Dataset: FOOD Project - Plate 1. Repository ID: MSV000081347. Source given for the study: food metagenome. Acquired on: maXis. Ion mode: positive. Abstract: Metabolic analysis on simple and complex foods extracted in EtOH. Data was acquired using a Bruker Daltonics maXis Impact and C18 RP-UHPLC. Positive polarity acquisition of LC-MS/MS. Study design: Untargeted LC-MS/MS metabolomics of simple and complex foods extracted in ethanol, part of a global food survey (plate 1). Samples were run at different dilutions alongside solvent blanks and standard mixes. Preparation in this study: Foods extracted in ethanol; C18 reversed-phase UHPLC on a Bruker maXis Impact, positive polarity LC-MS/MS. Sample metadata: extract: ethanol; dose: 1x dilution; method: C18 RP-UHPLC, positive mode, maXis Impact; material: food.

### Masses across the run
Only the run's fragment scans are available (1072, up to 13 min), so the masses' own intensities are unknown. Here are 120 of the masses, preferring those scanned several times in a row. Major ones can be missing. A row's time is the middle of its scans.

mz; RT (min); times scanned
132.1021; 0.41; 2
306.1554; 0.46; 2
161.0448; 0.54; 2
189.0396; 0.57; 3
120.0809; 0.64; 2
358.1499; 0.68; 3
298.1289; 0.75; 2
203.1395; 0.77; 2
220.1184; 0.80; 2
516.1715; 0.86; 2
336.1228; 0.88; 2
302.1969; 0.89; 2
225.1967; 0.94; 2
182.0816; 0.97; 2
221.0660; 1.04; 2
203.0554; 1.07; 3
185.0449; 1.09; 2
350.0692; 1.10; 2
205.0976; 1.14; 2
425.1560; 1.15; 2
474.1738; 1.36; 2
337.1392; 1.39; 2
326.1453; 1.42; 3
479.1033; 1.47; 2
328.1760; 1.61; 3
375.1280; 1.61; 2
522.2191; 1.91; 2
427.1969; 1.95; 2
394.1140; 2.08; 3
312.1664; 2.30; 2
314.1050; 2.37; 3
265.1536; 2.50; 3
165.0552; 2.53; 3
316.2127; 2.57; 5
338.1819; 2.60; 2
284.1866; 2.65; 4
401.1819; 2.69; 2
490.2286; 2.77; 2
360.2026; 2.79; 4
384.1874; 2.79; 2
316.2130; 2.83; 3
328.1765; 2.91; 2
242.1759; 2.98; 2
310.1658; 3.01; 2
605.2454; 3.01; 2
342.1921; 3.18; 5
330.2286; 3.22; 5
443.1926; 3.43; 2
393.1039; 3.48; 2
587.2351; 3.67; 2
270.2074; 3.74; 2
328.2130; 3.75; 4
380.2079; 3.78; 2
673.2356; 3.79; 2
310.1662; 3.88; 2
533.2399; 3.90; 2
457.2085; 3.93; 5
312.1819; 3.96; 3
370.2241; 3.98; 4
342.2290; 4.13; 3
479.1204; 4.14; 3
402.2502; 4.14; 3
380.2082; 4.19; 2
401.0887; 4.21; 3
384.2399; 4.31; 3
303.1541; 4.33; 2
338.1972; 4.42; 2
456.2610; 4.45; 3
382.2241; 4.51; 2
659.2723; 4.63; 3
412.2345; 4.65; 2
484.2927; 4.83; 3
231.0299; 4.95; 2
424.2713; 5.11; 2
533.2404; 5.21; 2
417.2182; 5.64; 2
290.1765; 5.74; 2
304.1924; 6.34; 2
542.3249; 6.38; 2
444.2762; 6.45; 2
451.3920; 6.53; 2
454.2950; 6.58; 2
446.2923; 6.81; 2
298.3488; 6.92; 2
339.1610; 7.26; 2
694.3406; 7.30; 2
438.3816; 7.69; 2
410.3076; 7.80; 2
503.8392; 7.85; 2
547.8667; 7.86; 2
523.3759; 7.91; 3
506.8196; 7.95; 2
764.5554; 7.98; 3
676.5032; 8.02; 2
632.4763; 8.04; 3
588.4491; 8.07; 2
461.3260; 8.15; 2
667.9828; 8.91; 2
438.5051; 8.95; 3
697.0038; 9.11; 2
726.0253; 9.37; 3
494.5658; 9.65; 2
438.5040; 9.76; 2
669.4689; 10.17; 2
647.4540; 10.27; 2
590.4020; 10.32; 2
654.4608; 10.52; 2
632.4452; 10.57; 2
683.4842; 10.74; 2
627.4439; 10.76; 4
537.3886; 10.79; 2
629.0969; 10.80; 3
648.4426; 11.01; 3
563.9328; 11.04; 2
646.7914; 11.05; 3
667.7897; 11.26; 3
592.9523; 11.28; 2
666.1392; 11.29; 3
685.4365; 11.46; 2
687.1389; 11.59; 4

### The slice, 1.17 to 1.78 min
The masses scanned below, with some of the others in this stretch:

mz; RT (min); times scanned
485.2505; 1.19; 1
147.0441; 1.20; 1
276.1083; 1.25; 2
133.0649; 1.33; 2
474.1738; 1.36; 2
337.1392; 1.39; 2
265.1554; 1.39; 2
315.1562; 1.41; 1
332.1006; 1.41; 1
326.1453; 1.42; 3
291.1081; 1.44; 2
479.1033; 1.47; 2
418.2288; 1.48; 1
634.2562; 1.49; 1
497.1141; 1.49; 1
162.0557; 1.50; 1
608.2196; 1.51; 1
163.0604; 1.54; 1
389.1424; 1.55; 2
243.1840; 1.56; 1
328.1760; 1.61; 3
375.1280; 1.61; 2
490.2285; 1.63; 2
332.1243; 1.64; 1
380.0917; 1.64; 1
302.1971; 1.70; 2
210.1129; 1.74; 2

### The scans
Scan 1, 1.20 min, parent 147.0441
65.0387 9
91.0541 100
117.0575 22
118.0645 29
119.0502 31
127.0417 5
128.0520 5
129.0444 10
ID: Composition C9H7O2+; not identified further. Confidence 1.00.
Assigned peaks:
m/z 65.0387 C5H5+ loss of C4H2O2
m/z 91.0541 C7H7+ loss of C2O2
m/z 119.0502 C8H7O+ loss of CO

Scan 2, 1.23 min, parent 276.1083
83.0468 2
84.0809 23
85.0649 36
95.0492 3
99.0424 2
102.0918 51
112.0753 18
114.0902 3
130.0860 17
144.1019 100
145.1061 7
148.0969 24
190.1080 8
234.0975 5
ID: Likely formula C11H17NO7 ([M+H]+, ion C11H18NO7+). Confidence 0.87.
Assigned peaks:
m/z 84.0809 C5H10N+ loss of C6H8O7
m/z 85.0649 C5H9O+ loss of C6H9NO6
m/z 102.0918 C5H12NO+ loss of C6H6O6
m/z 112.0753 C6H10NO+ loss of C5H8O6
m/z 130.0860 C6H12NO2+ loss of C5H6O5
m/z 144.1019 C7H14NO2+ loss of C4H4O5
m/z 148.0969 C6H14NO3+ loss of C5H4O4
m/z 190.1080 C8H16NO4+ loss of C3H2O3
m/z 234.0975 C9H16NO6+ loss of C2H2O

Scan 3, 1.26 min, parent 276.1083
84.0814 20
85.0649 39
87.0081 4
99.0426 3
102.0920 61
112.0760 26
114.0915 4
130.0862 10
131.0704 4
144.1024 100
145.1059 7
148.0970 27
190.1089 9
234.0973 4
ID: Likely formula C11H17NO7 ([M+H]+, ion C11H18NO7+). Confidence 0.87.
Assigned peaks:
m/z 84.0814 C5H10N+ loss of C6H8O7
m/z 85.0649 C5H9O+ loss of C6H9NO6
m/z 102.0920 C5H12NO+ loss of C6H6O6
m/z 112.0760 C6H10NO+ loss of C5H8O6
m/z 130.0862 C6H12NO2+ loss of C5H6O5
m/z 144.1024 C7H14NO2+ loss of C4H4O5
m/z 148.0970 C6H14NO3+ loss of C5H4O4
m/z 190.1089 C8H16NO4+ loss of C3H2O3

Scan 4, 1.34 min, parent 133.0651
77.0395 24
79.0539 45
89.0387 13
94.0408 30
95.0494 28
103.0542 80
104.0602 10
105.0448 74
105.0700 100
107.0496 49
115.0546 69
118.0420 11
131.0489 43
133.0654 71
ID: Composition C9H9O+; not identified further. Confidence 0.99.
Assigned peaks:
m/z 77.0395 C6H5+ loss of C3H4O
m/z 79.0539 C6H7+ loss of C3H2O
m/z 89.0387 C7H5+ loss of C2H4O
m/z 94.0408 C6H6O+•
m/z 95.0494 C6H7O+ loss of C3H2
m/z 103.0542 C8H7+ loss of CH2O
m/z 105.0700 C8H9+ loss of CO
m/z 107.0496 C7H7O+ loss of C2H2
m/z 115.0546 C9H7+ loss of H2O
m/z 118.0420 C8H6O+•
m/z 133.0654 C9H9O+ (precursor)

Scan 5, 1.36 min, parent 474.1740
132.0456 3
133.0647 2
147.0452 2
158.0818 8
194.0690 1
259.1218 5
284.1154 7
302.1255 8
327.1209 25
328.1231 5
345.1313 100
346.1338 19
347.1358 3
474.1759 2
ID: [M+H]+ of C20H23N7O7; probably Folinic acid, Nc1nc(=O)c2c([nH]1)NCC(CNc1ccc(C(=O)NC(CCC(=O)O)C(=O)O)cc1)N2C=O or a near isomer. Confidence 0.74. Likely class: Carboxylic acids and derivatives.
Possible structures for C20H23N7O7 [M+H]+ (probability):
Folinic acid, Nc1nc(=O)c2c([nH]1)NCC(CNc1ccc(C(=O)NC(CCC(=O)O)C(=O)O)cc1)N2C=O, p=0.37
CN1C(=O)c2nc(N)nc(=O)n2CC1CNc1ccc(C(=O)NC(CCC(=O)O)C(=O)O)cc1, p=0.05
10-Formyltetrahydrofolate, Nc1nc2c(c(=O)[nH]1)NC(CN(C=O)c1ccc(C(=O)NC(CCC(=O)O)C(=O)O)cc1)CN2, p=0.03
not listed, p=0.55
Assigned peaks:
m/z 158.0818 C7H12NO3+
m/z 345.1313 C15H17N6O4+ loss of C5H7NO3
m/z 474.1759 C20H24N7O7+ (precursor)

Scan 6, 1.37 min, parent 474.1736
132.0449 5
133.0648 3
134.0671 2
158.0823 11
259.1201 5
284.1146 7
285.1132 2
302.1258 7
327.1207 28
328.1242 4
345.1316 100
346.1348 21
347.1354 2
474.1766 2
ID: [M+H]+ of C20H23N7O7; probably Folinic acid, Nc1nc(=O)c2c([nH]1)NCC(CNc1ccc(C(=O)NC(CCC(=O)O)C(=O)O)cc1)N2C=O or a near isomer. Confidence 0.74.
Possible structures for C20H23N7O7 [M+H]+ (probability):
Folinic acid, Nc1nc(=O)c2c([nH]1)NCC(CNc1ccc(C(=O)NC(CCC(=O)O)C(=O)O)cc1)N2C=O, p=0.37
CN1C(=O)c2nc(N)nc(=O)n2CC1CNc1ccc(C(=O)NC(CCC(=O)O)C(=O)O)cc1, p=0.05
10-Formyltetrahydrofolate, Nc1nc2c(c(=O)[nH]1)NC(CN(C=O)c1ccc(C(=O)NC(CCC(=O)O)C(=O)O)cc1)CN2, p=0.03
not listed, p=0.55
Assigned peaks:
m/z 132.0449 C8H6NO+
m/z 158.0823 C7H12NO3+
m/z 345.1316 C15H17N6O4+ loss of C5H7NO3
m/z 474.1766 C20H24N7O7+ (precursor)

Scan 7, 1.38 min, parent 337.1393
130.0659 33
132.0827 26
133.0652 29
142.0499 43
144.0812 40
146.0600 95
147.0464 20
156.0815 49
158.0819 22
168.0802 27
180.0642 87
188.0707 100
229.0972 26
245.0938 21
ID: Fragments with one fitting formula: 156.0815 C11H10N+, 144.0812 C10H10N+, 142.0499 C6H8NO3+, 130.0659 C9H8N+. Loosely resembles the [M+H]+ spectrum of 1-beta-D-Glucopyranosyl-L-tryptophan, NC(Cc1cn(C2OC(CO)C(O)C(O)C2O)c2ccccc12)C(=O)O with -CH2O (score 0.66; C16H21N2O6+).

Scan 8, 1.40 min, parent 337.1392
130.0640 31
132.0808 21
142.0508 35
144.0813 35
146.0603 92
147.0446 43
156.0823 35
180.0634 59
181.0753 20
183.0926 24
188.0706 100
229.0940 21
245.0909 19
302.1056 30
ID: Ion formula probably C14H22N2NaO6+. This ion alone may not settle the call. Confidence 0.77.
Assigned peaks:
m/z 130.0640 C7H9NNa+
m/z 132.0808 C9H10N+
m/z 142.0508 C6H8NO3+ loss of C8H14NNaO3
m/z 144.0813 C10H10N+
m/z 146.0603 C9H8NO+
m/z 147.0446 C9H7O2+
m/z 156.0823 C11H10N+
m/z 180.0634 C7H11NNaO3+ loss of C7H11NO3
m/z 183.0926 C12H11N2+
m/z 188.0706 C11H10NO2+
m/z 245.0909 C11H14N2NaO3+ loss of C3H8O3

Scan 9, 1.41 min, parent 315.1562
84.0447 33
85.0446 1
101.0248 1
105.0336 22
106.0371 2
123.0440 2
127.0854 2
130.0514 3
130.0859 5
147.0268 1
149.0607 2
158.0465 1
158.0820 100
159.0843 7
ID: Ion formula probably C14H23N2O6+. Confidence 0.80.
Assigned peaks:
m/z 84.0447 C4H6NO+
m/z 105.0336 C7H5O+
m/z 130.0859 C6H12NO2+ loss of C8H11NO4
m/z 158.0820 C7H12NO3+ loss of C7H11NO3

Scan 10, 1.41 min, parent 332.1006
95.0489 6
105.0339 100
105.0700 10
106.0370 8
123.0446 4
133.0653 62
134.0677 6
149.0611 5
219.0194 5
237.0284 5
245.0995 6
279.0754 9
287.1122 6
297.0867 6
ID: Fragments with one fitting formula: 105.0700 C8H9+.

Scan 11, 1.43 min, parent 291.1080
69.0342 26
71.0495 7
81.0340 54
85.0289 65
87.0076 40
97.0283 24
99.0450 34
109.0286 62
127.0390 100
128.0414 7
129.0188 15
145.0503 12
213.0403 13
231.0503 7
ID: Composition C12H19O8+; not identified further. Confidence 1.00. Likely class: Organooxygen compounds.
Possible structures for C12H20O9 [M+H-H2O]+ (probability):
CC(C)OC1OC(COC(=O)CC(=O)O)C(O)C(O)C1O (in silico), p=0.18
not listed, p=0.82
Assigned peaks:
m/z 69.0342 C4H5O+
m/z 71.0495 C4H7O+
m/z 81.0340 C5H5O+
m/z 85.0289 C4H5O2+
m/z 87.0076 C3H3O3+
m/z 97.0283 C5H5O2+ loss of C7H14O6
m/z 99.0450 C5H7O2+ loss of C7H12O6
m/z 109.0286 C6H5O2+ loss of C6H14O6
m/z 127.0390 C6H7O3+ loss of C6H12O5
m/z 129.0188 C5H5O4+ loss of C7H14O4
m/z 145.0503 C6H9O4+ loss of C6H10O4
m/z 213.0403 C9H9O6+
m/z 231.0503 C9H11O7+ loss of C3H8O

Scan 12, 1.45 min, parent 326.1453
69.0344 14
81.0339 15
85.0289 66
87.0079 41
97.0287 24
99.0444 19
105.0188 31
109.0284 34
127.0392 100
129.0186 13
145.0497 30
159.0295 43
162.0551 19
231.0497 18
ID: Likely formula C12H20O9 ([M+NH4]+, ion C12H24NO9+). Confidence 0.98.
Possible structures for C12H20O9 [M+NH4]+ (probability):
CC(C)OC1OC(COC(=O)CC(=O)O)C(O)C(O)C1O (in silico), p=0.13
CCCOC1OC(COC(=O)CC(=O)O)C(O)C(O)C1O (in silico), p=0.05
not listed, p=0.82
Assigned peaks:
m/z 69.0344 C4H5O+
m/z 81.0339 C5H5O+
m/z 85.0289 C4H5O2+
m/z 87.0079 C3H3O3+
m/z 97.0287 C5H5O2+
m/z 99.0444 C5H7O2+
m/z 105.0188 C3H5O4+
m/z 109.0284 C6H5O2+
m/z 127.0392 C6H7O3+
m/z 129.0186 C5H5O4+
m/z 145.0497 C6H9O4+ loss of C6H15NO5
m/z 159.0295 C6H7O5+
m/z 162.0551 C9H8NO2+
m/z 231.0497 C9H11O7+

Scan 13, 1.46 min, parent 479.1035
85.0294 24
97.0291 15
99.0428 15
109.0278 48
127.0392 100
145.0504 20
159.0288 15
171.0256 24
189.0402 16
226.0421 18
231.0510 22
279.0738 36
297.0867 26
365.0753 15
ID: Ion formula probably C18H23O15+. This ion alone may not settle the call. Confidence 0.60.
Assigned peaks:
m/z 85.0294 C4H5O2+
m/z 97.0291 C5H5O2+
m/z 109.0278 C6H5O2+
m/z 127.0392 C6H7O3+
m/z 145.0504 C6H9O4+
m/z 159.0288 C6H7O5+
m/z 189.0402 C7H9O6+
m/z 231.0510 C9H11O7+
m/z 279.0738 C10H15O9+
m/z 365.0753 C13H17O12+ loss of C5H6O3

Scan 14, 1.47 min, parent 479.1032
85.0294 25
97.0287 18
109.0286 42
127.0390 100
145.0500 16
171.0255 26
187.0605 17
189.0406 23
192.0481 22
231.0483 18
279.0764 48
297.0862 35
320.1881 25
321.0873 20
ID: Ion formula probably C18H23O15+. This ion alone may not settle the call. Confidence 0.56.
Assigned peaks:
m/z 85.0294 C4H5O2+
m/z 97.0287 C5H5O2+
m/z 109.0286 C6H5O2+
m/z 127.0390 C6H7O3+
m/z 145.0500 C6H9O4+
m/z 187.0605 C8H11O5+
m/z 189.0406 C7H9O6+

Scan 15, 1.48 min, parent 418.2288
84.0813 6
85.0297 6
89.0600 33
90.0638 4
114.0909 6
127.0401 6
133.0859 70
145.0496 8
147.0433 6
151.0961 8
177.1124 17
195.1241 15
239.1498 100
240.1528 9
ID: Likely formula C16H32O11 ([M+NH4]+, ion C16H36NO11+). Confidence 0.97. Likely class: Organooxygen compounds.
Possible structures for C16H32O11 [M+NH4]+ (probability):
OCCOCCOCCOCCOCCOC1OC(CO)C(O)C(O)C1O (in silico), p=0.20
not listed, p=0.80
Assigned peaks:
m/z 85.0297 C4H5O2+
m/z 89.0600 C4H9O2+
m/z 127.0401 C6H7O3+
m/z 133.0859 C6H13O3+
m/z 145.0496 C6H9O4+
m/z 151.0961 C6H15O4+
m/z 177.1124 C8H17O4+
m/z 195.1241 C8H19O5+
m/z 239.1498 C10H23O6+ loss of C6H13NO5

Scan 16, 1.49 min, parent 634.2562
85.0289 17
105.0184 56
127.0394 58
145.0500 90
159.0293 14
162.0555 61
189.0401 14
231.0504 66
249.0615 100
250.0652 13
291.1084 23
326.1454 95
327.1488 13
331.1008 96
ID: Elutes with scan 12, and together they fit one molecule, C12H20O9, as [M+NH4]+ there and [2M+NH4]+ here. So this ion is probably C24H44NO18+.
Assigned peaks:
m/z 85.0289 C4H5O2+
m/z 105.0184 C3H5O4+
m/z 127.0394 C6H7O3+
m/z 145.0500 C6H9O4+
m/z 159.0293 C6H7O5+
m/z 162.0555 C9H8NO2+
m/z 189.0401 C7H9O6+
m/z 231.0504 C9H11O7+
m/z 249.0615 C9H13O8+
m/z 291.1084 C12H19O8+
m/z 326.1454 C12H24NO9+

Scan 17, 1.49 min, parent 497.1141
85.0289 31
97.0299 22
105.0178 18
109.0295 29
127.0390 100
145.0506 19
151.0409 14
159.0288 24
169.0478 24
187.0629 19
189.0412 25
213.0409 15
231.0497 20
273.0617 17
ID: Ion formula probably C18H25O16+. Confidence 0.77.
Assigned peaks:
m/z 85.0289 C4H5O2+
m/z 97.0299 C5H5O2+
m/z 105.0178 C3H5O4+
m/z 109.0295 C6H5O2+
m/z 127.0390 C6H7O3+
m/z 145.0506 C6H9O4+
m/z 159.0288 C6H7O5+
m/z 189.0412 C7H9O6+
m/z 213.0409 C9H9O6+
m/z 231.0497 C9H11O7+
m/z 273.0617 C11H13O8+

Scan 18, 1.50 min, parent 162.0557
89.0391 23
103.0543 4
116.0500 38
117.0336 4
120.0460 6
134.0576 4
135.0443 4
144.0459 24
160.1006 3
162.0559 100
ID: Composition C9H8NO2+; not identified further. Confidence 1.00.
Assigned peaks:
m/z 89.0391 C7H5+ loss of C2H3NO2
m/z 103.0543 C8H7+ loss of CHNO2
m/z 116.0500 C8H6N+ loss of CH2O2
m/z 117.0336 C8H5O+ loss of CH3NO
m/z 120.0460 C7H6NO+ loss of C2H2O
m/z 135.0443 C8H7O2+ loss of HCN
m/z 144.0459 C9H6NO+ loss of H2O
m/z 162.0559 C9H8NO2+ (precursor)

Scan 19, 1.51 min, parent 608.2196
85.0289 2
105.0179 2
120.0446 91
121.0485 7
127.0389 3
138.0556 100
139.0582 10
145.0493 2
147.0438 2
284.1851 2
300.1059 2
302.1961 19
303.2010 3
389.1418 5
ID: Ion formula probably C25H38NO16+. Confidence 0.74.
Assigned peaks:
m/z 120.0446 C7H6NO+
m/z 138.0556 C7H8NO2+
m/z 302.1961 C15H28NO5+

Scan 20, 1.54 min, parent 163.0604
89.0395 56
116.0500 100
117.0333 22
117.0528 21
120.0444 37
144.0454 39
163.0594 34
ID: Fragments with one fitting formula: 89.0395 C7H5+.

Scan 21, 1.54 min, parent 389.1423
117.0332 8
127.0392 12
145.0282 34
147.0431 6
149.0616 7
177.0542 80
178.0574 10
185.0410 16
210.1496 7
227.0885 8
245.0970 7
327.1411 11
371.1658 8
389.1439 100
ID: Likely formula C15H26O10 ([M+Na]+, ion C15H26NaO10+). Confidence 0.83.
Assigned peaks:
m/z 117.0332 C8H5O+
m/z 127.0392 C6H7O3+
m/z 145.0282 C9H5O2+
m/z 147.0431 C7H8NaO2+
m/z 227.0885 C9H16NaO5+ loss of C6H10O5
m/z 327.1411 C14H24NaO7+ loss of CH2O3
m/z 389.1439 C15H26NaO10+ (precursor)

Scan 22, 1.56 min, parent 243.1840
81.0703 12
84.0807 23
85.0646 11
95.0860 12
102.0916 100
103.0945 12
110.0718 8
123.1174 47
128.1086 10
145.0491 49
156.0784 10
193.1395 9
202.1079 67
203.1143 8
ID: Fragments with one fitting formula: 128.1086 C7H14NO+, 123.1174 C9H15+, 95.0860 C7H11+, 84.0807 C5H10N+, 81.0703 C6H9+.

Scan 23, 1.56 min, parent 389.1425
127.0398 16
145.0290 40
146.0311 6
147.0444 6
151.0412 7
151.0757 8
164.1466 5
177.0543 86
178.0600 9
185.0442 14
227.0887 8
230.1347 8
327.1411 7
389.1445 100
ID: Likely formula C15H26O10 ([M+Na]+, ion C15H26NaO10+). Confidence 0.83.
Assigned peaks:
m/z 127.0398 C6H7O3+
m/z 145.0290 C9H5O2+
m/z 147.0444 C9H7O2+
m/z 151.0757 C9H11O2+
m/z 177.0543 C10H9O3+
m/z 185.0442 C8H9O5+
m/z 227.0887 C9H16NaO5+ loss of C6H10O5
m/z 327.1411 C14H24NaO7+ loss of CH2O3
m/z 389.1445 C15H26NaO10+ (precursor)

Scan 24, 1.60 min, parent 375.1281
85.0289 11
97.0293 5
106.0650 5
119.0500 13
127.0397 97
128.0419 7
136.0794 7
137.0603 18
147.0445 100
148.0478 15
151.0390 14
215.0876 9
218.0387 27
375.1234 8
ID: Fragments with one fitting formula: 106.0650 C7H8N+, 97.0293 C5H5O2+, 85.0289 C4H5O2+.

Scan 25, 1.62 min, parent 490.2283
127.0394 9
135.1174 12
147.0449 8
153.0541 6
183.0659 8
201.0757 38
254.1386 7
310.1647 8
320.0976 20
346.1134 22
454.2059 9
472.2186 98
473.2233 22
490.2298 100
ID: Neutral losses: H2O to 472.2186. Candidate ion formulas, none certain: C26H36NO6S+, score 0.66. If C26H36NO6S+: fragments: 472.2186 C26H34NO5S+, 454.2059 C26H32NO4S+, 346.1134 C18H20NO4S+, 320.0976 C16H18NO4S+, 254.1386 C13H20NO4+, 201.0757 C9H13O5+, 183.0659 C9H11O4+, 147.0449 C9H7O2+, 135.1174 C10H15+, 127.0394 C6H7O3+.

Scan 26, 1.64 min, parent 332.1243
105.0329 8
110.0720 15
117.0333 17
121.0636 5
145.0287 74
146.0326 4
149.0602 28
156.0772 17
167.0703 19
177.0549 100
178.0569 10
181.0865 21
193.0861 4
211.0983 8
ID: Likely formula C16H17N3O5 ([M+H]+, ion C16H18N3O5+). Confidence 0.89.
Possible structures for C16H17N3O5 [M+H]+ (probability):
COc1cc(C=CC(=O)NC(Cc2cnc[nH]2)C(=O)O)ccc1O (in silico), p=0.18
not listed, p=0.82
Assigned peaks:
m/z 110.0720 C5H8N3+
m/z 117.0333 C8H5O+
m/z 145.0287 C9H5O2+ loss of C7H13N3O3
m/z 149.0602 C9H9O2+ loss of C7H9N3O3
m/z 156.0772 C6H10N3O2+ loss of C10H8O3
m/z 167.0703 C9H11O3+ loss of C7H7N3O2
m/z 177.0549 C10H9O3+ loss of C6H9N3O2
m/z 181.0865 C10H13O3+ loss of C6H5N3O2
m/z 193.0861 C11H13O3+ loss of C5H5N3O2
m/z 211.0983 C11H15O4+ loss of C5H3N3O

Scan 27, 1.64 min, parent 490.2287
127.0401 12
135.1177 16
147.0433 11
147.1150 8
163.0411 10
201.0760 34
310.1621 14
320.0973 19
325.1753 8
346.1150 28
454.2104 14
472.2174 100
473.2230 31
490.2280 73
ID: Neutral losses: H2O to 472.2174, C6H12O6 to 310.1621. Fragments with one fitting formula: 135.1177 C10H15+, 127.0401 C6H7O3+.

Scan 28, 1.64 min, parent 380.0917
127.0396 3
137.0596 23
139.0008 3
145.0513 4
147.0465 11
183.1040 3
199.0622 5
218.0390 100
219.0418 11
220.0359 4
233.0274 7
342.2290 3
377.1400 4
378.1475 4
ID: Neutral losses: C6H10O5 to 218.0390. Candidate ion formulas, none certain: C16H18N3O6S+, score 0.46.

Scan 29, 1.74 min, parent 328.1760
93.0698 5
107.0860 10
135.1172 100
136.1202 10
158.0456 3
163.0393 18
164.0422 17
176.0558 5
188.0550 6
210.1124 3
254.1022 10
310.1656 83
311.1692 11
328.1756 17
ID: Likely formula C16H25NO6 ([M+H]+, ion C16H26NO6+). Confidence 0.85.
Assigned peaks:
m/z 93.0698 C7H9+
m/z 107.0860 C8H11+
m/z 135.1172 C10H15+ loss of C6H11NO6
m/z 163.0393 C9H7O3+
m/z 176.0558 C6H10NO5+ loss of C10H16O
m/z 188.0550 C7H10NO5+ loss of C9H16O
m/z 254.1022 C12H16NO5+ loss of C4H10O
m/z 310.1656 C16H24NO5+ loss of H2O
m/z 328.1756 C16H26NO6+ (precursor)

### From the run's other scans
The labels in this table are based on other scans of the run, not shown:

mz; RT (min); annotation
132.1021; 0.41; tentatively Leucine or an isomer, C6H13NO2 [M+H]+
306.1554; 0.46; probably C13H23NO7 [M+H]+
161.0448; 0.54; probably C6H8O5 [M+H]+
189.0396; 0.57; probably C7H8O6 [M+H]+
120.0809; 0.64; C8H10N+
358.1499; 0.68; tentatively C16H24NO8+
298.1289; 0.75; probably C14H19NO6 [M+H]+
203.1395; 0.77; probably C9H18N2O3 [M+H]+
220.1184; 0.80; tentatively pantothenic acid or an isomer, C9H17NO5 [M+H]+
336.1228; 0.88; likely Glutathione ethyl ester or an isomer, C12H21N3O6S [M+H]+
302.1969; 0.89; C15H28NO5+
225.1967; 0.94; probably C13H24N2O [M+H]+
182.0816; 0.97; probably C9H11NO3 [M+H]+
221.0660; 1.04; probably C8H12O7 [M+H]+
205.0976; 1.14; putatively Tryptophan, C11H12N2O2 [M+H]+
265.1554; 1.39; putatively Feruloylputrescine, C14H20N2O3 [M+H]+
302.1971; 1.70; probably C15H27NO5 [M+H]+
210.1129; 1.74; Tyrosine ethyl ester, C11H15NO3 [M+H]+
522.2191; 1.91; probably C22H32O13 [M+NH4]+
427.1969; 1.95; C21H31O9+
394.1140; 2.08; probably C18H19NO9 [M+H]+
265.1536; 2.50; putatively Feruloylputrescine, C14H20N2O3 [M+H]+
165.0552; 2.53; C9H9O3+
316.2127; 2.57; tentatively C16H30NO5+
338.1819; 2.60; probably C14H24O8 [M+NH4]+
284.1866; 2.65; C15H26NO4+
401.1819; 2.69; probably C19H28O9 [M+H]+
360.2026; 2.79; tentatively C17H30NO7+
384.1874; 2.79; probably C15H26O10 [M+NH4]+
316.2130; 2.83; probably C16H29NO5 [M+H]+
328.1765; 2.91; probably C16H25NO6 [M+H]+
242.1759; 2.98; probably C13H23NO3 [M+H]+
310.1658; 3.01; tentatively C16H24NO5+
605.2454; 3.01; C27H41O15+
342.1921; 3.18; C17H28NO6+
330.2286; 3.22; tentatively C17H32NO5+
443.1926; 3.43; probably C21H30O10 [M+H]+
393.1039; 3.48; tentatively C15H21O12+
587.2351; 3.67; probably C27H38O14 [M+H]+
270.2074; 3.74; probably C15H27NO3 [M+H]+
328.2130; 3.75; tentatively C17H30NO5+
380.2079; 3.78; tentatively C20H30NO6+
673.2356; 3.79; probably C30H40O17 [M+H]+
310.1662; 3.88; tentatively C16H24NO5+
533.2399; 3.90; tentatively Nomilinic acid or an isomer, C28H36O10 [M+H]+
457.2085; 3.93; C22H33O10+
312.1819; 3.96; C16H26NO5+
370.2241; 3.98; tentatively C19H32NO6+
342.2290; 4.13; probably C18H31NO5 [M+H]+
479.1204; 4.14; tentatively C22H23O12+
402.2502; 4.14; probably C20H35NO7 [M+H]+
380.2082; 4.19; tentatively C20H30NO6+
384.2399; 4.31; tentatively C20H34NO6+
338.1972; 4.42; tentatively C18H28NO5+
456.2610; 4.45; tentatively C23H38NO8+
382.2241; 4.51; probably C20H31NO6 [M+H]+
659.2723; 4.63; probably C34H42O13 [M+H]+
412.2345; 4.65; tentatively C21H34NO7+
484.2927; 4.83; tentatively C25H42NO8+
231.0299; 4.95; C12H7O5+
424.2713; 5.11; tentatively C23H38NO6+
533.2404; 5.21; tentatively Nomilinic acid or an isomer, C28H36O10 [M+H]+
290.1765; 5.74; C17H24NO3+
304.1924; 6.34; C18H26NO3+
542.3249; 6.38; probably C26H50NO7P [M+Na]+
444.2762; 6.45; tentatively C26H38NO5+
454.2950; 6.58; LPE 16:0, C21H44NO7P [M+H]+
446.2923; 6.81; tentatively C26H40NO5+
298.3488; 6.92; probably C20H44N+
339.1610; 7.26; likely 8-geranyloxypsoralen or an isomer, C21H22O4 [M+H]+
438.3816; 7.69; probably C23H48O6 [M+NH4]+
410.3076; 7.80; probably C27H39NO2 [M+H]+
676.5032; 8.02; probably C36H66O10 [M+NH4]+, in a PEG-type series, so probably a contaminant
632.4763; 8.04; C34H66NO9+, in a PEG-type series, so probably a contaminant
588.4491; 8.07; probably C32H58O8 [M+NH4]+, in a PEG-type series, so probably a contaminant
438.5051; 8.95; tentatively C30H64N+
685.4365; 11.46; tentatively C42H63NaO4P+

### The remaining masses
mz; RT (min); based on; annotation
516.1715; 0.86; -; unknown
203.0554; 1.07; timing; probably [M+H-H2O]+ of the molecule that gives 221.0660 (C8H12O7)
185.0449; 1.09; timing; probably [M+H-2H2O]+ of the molecule that gives 221.0660 (C8H12O7)
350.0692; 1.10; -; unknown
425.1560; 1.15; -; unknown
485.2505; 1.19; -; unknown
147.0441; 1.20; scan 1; C9H7O2+
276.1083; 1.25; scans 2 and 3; probably C11H17NO7 [M+H]+
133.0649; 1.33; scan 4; C9H9O+
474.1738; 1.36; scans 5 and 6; likely Folinic acid or an isomer, C20H23N7O7 [M+H]+
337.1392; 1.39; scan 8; tentatively C14H22N2NaO6+
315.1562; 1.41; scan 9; tentatively C14H23N2O6+
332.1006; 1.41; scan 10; unknown
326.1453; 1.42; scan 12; probably C12H20O9 [M+NH4]+
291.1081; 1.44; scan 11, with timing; probably [M+H-H2O]+ of the molecule that gives 326.1453 (C12H20O9)
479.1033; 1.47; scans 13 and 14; tentatively C18H23O15+
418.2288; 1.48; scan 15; probably C16H32O11 [M+NH4]+
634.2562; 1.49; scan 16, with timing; probably [2M+NH4]+ of the molecule that gives 326.1453 (C12H20O9)
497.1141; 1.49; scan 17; tentatively C18H25O16+
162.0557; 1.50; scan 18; C9H8NO2+
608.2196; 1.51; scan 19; tentatively C25H38NO16+
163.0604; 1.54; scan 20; unknown
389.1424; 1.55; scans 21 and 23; probably C15H26O10 [M+Na]+
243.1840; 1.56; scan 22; unknown
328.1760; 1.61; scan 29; probably C16H25NO6 [M+H]+
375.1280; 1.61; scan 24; unknown
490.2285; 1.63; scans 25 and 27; unknown
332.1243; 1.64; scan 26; probably C16H17N3O5 [M+H]+
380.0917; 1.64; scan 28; unknown
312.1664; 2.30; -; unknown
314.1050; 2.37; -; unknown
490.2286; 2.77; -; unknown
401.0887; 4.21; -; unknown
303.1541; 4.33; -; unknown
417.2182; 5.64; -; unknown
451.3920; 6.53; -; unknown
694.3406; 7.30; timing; probably [2M+NH4]+ of the molecule that gives 339.1610 (likely 8-geranyloxypsoralen or an isomer)
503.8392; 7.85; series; likely an ethoxylated polymer, in a series 44.026 Da apart in neutral mass
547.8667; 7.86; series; likely an ethoxylated polymer, in a series 44.026 Da apart in neutral mass
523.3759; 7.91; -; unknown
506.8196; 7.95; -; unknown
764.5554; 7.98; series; likely an ethoxylated polymer, in a series 44.026 Da apart in neutral mass
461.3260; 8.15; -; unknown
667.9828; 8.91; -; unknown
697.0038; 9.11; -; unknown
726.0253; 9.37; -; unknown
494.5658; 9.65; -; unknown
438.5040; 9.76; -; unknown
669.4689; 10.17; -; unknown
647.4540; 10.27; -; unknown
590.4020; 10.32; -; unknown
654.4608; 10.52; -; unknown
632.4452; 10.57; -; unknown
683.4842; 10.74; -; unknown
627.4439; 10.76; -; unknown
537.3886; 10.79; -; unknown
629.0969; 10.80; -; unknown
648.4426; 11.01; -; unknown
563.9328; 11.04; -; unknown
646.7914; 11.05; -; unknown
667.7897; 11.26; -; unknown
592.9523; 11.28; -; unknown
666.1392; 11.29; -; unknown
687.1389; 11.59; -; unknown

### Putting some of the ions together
- At 1.04 min, 3 masses probably come from one molecule, C8H12O7: 221.0660 [M+H]+, 203.0554 [M+H-H2O]+ and 185.0449 [M+H-2H2O]+.
- At 1.42 min, 3 masses probably come from one molecule, C12H20O9: 326.1453 [M+NH4]+, 291.1081 [M+H-H2O]+ and 634.2562 [2M+NH4]+.
- At 7.26 min, 2 masses probably come from one molecule, likely 8-geranyloxypsoralen or an isomer (C21H22O4): 339.1610 [M+H]+ and 694.3406 [2M+NH4]+.